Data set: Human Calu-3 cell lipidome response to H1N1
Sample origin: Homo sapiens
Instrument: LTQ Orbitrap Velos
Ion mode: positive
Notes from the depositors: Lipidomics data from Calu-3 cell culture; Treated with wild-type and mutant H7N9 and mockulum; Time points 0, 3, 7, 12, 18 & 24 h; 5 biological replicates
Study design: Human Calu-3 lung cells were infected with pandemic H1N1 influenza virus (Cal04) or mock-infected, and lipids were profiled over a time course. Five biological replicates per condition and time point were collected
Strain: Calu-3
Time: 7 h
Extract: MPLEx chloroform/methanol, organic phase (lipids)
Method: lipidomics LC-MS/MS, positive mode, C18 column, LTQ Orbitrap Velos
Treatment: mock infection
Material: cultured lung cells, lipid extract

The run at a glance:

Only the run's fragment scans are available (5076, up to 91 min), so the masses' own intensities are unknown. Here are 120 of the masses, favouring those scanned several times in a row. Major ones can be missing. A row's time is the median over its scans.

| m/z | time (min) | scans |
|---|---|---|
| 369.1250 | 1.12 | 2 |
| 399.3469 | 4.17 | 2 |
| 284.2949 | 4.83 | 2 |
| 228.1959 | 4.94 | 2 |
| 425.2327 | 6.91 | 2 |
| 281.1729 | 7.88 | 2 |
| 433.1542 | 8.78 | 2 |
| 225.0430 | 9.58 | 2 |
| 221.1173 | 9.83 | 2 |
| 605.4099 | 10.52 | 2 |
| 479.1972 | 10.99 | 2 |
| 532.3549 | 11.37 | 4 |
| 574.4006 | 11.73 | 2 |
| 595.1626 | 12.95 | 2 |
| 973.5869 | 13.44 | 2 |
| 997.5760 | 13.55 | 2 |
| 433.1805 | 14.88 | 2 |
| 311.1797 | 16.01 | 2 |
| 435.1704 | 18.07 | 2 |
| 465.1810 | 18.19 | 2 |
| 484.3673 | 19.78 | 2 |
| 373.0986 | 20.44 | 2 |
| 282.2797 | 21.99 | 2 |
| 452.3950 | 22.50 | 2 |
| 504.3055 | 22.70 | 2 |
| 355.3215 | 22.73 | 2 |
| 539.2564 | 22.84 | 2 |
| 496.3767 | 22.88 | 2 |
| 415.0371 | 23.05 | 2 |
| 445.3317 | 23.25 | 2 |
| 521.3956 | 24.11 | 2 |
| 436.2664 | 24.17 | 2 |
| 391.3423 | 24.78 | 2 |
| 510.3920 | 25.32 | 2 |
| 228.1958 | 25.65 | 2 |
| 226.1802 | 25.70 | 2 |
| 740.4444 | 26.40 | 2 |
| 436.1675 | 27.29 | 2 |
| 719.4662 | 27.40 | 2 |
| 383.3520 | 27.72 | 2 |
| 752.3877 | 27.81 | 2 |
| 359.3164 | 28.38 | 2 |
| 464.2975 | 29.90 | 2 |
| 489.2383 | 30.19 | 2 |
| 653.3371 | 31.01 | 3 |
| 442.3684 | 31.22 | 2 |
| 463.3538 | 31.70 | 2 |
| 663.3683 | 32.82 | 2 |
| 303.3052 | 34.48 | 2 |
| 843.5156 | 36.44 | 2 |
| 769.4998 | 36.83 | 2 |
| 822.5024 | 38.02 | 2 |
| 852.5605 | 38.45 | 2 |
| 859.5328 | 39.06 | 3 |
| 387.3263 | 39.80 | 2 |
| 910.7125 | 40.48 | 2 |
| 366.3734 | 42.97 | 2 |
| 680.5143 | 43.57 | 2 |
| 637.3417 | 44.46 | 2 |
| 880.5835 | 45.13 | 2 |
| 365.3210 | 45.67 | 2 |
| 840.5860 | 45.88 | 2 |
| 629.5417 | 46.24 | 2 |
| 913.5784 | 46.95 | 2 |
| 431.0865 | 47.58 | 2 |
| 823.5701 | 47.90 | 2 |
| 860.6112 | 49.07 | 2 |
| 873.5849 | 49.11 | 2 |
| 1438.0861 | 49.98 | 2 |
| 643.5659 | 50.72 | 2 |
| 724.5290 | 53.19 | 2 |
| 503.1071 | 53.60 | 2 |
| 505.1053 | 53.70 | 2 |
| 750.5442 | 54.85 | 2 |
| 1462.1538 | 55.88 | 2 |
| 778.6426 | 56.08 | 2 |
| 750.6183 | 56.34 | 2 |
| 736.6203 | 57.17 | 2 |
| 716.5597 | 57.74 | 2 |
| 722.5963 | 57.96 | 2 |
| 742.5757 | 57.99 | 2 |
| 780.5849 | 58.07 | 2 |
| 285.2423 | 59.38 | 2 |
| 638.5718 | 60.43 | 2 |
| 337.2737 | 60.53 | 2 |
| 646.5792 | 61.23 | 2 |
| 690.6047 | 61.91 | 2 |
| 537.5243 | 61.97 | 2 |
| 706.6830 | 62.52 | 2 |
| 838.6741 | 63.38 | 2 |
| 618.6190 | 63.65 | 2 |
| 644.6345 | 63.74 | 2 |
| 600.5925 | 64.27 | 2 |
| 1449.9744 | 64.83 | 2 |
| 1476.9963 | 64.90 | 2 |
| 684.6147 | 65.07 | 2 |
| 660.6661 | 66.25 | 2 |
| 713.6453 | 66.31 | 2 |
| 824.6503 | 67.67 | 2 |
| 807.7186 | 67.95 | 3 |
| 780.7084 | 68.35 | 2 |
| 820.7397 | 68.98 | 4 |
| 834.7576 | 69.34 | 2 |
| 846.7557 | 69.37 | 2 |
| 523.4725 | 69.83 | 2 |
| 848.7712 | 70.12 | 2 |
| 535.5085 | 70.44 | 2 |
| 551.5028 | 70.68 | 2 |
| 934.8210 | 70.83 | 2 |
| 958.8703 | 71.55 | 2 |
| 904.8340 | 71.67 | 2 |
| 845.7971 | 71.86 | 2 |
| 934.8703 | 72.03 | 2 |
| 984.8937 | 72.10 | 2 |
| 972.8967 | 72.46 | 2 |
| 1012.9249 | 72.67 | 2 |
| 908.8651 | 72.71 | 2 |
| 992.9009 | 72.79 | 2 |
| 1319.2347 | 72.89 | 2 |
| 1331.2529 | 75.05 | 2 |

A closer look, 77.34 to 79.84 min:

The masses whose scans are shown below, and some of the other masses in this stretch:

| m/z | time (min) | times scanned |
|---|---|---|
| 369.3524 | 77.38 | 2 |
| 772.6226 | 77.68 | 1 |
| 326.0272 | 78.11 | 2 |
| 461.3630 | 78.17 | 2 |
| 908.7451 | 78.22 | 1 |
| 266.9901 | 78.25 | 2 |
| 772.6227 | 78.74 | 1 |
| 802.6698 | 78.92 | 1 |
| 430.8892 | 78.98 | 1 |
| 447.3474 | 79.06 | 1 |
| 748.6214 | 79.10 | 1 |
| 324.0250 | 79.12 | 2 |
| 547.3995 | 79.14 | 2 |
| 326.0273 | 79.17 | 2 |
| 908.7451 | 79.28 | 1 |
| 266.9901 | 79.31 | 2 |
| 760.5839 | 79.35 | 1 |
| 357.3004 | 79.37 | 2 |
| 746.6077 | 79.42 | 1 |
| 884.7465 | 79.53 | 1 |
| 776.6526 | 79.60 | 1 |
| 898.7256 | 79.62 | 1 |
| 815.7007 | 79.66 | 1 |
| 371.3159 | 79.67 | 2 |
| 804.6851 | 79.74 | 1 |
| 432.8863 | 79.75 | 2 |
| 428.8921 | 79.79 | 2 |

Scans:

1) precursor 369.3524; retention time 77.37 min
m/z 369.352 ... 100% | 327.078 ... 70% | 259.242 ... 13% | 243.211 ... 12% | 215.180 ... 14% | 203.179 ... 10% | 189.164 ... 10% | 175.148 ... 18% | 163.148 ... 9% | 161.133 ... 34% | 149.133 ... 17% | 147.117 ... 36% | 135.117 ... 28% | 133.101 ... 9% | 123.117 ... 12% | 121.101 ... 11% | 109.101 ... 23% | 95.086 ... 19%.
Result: The ion is C27H45+. Class: Steroids and steroid derivatives.

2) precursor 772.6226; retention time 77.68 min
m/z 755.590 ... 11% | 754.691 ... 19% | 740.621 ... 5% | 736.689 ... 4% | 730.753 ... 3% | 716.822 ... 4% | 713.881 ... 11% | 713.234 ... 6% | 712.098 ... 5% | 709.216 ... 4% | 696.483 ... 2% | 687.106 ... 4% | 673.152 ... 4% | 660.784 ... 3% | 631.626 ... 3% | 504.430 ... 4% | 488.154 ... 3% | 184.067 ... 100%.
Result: Tentative composition C44H87NO7P+.

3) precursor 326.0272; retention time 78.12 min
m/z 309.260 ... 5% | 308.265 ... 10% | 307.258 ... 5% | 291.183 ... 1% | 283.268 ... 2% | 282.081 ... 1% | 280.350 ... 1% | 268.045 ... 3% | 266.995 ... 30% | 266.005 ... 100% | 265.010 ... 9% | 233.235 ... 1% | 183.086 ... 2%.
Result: Likely inorganic or metal-containing ion. This scan alone may not settle the call.

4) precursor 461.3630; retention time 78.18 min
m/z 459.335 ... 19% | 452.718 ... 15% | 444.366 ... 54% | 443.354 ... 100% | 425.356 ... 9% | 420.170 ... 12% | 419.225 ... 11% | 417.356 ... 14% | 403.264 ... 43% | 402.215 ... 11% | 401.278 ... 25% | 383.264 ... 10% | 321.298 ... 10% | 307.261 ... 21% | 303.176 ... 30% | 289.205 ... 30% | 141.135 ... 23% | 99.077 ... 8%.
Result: Tentative composition C29H49O4+.

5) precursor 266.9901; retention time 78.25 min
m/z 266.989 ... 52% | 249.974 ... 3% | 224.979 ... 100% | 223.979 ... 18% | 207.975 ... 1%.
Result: Likely inorganic or metal-containing ion.

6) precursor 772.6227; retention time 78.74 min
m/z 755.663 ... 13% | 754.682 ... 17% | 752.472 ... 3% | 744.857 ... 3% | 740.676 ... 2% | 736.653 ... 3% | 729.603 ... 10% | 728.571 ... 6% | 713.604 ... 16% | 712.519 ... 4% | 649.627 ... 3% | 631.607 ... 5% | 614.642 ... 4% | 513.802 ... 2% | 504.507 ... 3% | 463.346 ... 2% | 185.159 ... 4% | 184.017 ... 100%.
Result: Tentative composition C44H87NO7P+.

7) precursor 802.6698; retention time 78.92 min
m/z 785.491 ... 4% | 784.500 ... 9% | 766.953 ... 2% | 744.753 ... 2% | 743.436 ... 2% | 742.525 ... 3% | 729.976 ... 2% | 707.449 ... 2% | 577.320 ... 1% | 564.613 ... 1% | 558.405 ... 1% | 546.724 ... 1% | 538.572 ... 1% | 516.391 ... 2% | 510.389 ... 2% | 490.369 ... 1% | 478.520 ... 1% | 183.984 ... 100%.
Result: Tentative composition C46H93NO7P+. This scan alone may not settle the call. Much of the strong signal is not assigned to this ion.

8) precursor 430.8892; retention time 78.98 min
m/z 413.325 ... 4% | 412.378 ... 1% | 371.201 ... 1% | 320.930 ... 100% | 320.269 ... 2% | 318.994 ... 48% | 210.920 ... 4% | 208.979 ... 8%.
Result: Likely inorganic or metal-containing ion. This scan alone may not settle the call.

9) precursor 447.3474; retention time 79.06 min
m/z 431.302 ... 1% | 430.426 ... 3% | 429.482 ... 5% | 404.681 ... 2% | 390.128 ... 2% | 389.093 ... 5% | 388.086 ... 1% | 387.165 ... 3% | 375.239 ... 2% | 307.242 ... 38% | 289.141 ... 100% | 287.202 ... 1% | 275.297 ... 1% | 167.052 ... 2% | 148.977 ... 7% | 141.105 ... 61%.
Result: Tentative composition C28H47O4+. This scan alone may not settle the call. Much of the strong signal is not assigned to this ion.

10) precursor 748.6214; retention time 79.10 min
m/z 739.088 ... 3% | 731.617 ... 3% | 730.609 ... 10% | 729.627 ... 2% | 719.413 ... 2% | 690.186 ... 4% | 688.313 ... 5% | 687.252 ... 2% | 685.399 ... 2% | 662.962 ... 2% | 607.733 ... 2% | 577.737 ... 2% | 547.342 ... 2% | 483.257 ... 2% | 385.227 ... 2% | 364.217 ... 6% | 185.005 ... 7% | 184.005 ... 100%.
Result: Mass differences fit H2O to 730.609. Tentative composition C42H87NO7P+. Much of the strong signal is not assigned to this ion.

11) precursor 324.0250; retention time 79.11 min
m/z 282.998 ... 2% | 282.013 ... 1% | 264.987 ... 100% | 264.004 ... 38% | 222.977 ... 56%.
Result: Likely inorganic or metal-containing ion. This scan alone may not settle the call.

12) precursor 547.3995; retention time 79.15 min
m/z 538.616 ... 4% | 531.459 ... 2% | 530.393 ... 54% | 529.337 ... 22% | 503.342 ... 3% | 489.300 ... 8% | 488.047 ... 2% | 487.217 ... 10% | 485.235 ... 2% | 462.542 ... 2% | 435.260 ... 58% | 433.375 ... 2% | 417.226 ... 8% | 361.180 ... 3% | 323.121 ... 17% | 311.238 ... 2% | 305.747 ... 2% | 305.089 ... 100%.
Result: The ion is C33H55O6+. This scan alone may not settle the call. Much of the strong signal is not assigned to this ion.

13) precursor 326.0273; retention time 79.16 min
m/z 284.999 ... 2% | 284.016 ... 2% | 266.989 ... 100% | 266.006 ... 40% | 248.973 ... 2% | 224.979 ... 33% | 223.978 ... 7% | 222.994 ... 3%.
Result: Mass differences fit C2H4O2 to 266.006. Ranked ion formulas (unconfirmed): C12H12N3O4S2+ 0.24.

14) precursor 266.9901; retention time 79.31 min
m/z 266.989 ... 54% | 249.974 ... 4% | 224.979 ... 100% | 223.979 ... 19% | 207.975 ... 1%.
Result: Likely inorganic or metal-containing ion.

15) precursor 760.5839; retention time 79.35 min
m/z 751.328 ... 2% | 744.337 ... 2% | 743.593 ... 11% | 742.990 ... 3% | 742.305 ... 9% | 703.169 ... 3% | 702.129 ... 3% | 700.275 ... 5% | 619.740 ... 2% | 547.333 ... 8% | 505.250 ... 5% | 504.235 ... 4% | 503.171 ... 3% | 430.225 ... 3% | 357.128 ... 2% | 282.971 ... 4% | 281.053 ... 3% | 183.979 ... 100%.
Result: Tentative composition C42H83NO8P+. Class: Glycerophospholipids.

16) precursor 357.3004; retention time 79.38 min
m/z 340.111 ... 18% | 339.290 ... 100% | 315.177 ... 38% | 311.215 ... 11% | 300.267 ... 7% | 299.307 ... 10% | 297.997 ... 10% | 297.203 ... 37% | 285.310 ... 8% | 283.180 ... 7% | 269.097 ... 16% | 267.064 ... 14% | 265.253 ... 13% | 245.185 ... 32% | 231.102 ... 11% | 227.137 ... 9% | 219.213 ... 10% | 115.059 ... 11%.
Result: Mass differences fit H2O to 339.290. The ion is C21H41O4+.

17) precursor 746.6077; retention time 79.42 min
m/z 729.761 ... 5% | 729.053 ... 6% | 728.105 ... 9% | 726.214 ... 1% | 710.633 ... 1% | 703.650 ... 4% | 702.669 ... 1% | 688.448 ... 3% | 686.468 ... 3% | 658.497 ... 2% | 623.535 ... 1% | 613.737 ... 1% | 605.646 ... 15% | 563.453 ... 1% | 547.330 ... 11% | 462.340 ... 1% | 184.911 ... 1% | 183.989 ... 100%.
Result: Tentative composition C42H85NO7P+. This scan alone may not settle the call.

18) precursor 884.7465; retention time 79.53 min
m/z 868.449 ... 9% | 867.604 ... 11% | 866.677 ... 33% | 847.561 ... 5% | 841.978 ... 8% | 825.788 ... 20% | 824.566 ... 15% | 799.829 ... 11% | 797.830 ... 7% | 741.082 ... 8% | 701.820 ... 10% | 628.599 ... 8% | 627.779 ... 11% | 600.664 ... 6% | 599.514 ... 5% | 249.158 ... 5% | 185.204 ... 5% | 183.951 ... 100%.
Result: Tentative composition C52H103NO7P+. This scan alone may not settle the call. Much of the strong signal is not assigned to this ion.

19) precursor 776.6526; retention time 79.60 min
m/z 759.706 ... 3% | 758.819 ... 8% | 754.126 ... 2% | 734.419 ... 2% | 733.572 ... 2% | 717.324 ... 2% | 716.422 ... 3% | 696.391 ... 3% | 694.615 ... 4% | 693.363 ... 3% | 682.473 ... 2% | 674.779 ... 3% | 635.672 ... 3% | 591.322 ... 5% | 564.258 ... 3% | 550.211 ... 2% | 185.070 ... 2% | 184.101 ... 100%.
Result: Tentative composition C44H91NO7P+. This scan alone may not settle the call.

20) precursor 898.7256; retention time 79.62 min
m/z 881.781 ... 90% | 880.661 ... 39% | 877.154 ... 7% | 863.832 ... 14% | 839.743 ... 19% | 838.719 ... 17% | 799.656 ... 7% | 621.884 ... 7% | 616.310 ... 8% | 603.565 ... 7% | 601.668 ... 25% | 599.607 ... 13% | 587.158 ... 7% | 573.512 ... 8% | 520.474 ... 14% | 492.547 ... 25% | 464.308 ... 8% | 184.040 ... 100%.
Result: Tentative composition C52H101NO8P+. This scan alone may not settle the call.

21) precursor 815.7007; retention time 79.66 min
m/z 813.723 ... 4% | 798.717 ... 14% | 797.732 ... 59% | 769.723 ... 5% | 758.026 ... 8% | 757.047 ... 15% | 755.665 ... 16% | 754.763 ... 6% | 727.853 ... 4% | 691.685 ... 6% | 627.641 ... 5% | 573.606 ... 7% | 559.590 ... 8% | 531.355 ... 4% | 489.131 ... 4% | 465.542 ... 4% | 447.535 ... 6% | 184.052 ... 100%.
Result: Tentative composition C47H96N2O6P+.

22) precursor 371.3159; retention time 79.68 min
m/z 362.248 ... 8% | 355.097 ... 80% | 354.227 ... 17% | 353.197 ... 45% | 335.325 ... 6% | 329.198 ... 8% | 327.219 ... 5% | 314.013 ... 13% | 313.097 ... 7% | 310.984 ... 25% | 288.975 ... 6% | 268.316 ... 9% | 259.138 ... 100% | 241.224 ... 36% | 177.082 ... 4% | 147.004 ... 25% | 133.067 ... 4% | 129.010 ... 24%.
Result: The ion is C22H43O4+. This scan alone may not settle the call. Much of the strong signal is not assigned to this ion.

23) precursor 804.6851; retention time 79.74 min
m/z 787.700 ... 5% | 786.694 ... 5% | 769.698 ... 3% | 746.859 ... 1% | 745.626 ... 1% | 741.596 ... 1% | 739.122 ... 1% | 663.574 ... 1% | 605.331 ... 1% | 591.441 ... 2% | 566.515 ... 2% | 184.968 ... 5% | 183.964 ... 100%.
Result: Tentative composition C46H95NO7P+. This scan alone may not settle the call.

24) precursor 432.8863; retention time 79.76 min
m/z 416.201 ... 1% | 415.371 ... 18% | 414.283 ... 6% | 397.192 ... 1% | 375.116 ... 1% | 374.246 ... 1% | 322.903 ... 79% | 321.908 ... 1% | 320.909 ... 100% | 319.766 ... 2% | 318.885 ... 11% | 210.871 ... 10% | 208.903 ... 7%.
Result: Likely inorganic or metal-containing ion. This scan alone may not settle the call.

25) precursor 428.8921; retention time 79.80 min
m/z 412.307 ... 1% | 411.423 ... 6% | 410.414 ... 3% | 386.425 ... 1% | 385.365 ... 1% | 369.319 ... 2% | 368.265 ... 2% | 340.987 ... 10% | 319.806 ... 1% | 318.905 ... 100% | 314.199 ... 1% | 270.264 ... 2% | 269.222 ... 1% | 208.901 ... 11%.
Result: The ion is C9H16Cl6O4P+. This scan alone may not settle the call. Much of the strong signal is not assigned to this ion.

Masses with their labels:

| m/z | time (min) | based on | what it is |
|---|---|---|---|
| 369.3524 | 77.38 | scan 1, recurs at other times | C27H45+ (perhaps background, or a peak's tail) |
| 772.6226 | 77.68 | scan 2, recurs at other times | tentatively C44H87NO7P+ (perhaps background, or a peak's tail) |
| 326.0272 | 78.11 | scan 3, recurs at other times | probably an inorganic or metal-containing ion (perhaps background, or a peak's tail) |
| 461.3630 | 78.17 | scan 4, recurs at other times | tentatively C29H49O4+ (perhaps background, or a peak's tail) |
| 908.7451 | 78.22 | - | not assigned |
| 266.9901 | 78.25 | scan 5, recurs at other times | probably an inorganic or metal-containing ion (perhaps background, or a peak's tail) |
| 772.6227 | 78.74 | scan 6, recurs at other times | tentatively C44H87NO7P+ (perhaps background, or a peak's tail) |
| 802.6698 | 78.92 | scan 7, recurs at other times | tentatively C46H93NO7P+ (the spectrum may be mixed) (perhaps background, or a peak's tail) |
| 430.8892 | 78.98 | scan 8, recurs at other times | probably an inorganic or metal-containing ion (perhaps background, or a peak's tail) |
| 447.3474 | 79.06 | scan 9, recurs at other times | tentatively C28H47O4+ (the spectrum may be mixed) (perhaps background, or a peak's tail) |
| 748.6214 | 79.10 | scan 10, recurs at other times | tentatively C42H87NO7P+ (the spectrum may be mixed) (perhaps background, or a peak's tail) |
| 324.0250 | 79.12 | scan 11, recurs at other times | probably an inorganic or metal-containing ion (perhaps background, or a peak's tail) |
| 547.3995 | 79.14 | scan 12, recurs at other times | probably C33H55O6+ (the spectrum may be mixed) (perhaps background, or a peak's tail) |
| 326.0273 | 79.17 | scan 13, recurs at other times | not assigned (perhaps background, or a peak's tail) |
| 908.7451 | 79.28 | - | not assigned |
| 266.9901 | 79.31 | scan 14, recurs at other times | probably an inorganic or metal-containing ion (perhaps background, or a peak's tail) |
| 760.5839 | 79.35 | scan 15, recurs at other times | tentatively C42H83NO8P+ (perhaps background, or a peak's tail) |
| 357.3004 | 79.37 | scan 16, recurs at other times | probably C21H41O4+ (perhaps background, or a peak's tail) |
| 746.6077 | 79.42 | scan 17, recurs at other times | tentatively C42H85NO7P+ (perhaps background, or a peak's tail) |
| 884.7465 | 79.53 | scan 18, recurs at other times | tentatively C52H103NO7P+ (the spectrum may be mixed) (perhaps background, or a peak's tail) |
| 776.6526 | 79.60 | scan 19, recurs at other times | tentatively C44H91NO7P+ (perhaps background, or a peak's tail) |
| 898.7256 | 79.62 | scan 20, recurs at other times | tentatively C52H101NO8P+ (perhaps background, or a peak's tail) |
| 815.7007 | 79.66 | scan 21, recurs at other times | tentatively C47H96N2O6P+ (perhaps background, or a peak's tail) |
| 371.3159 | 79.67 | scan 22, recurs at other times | probably C22H43O4+ (the spectrum may be mixed) (perhaps background, or a peak's tail) |
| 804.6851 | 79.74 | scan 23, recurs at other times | tentatively C46H95NO7P+ (perhaps background, or a peak's tail) |
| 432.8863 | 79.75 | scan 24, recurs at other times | probably an inorganic or metal-containing ion (perhaps background, or a peak's tail) |
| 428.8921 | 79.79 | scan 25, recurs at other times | probably C9H16Cl6O4P+ (the spectrum may be mixed) (perhaps background, or a peak's tail) |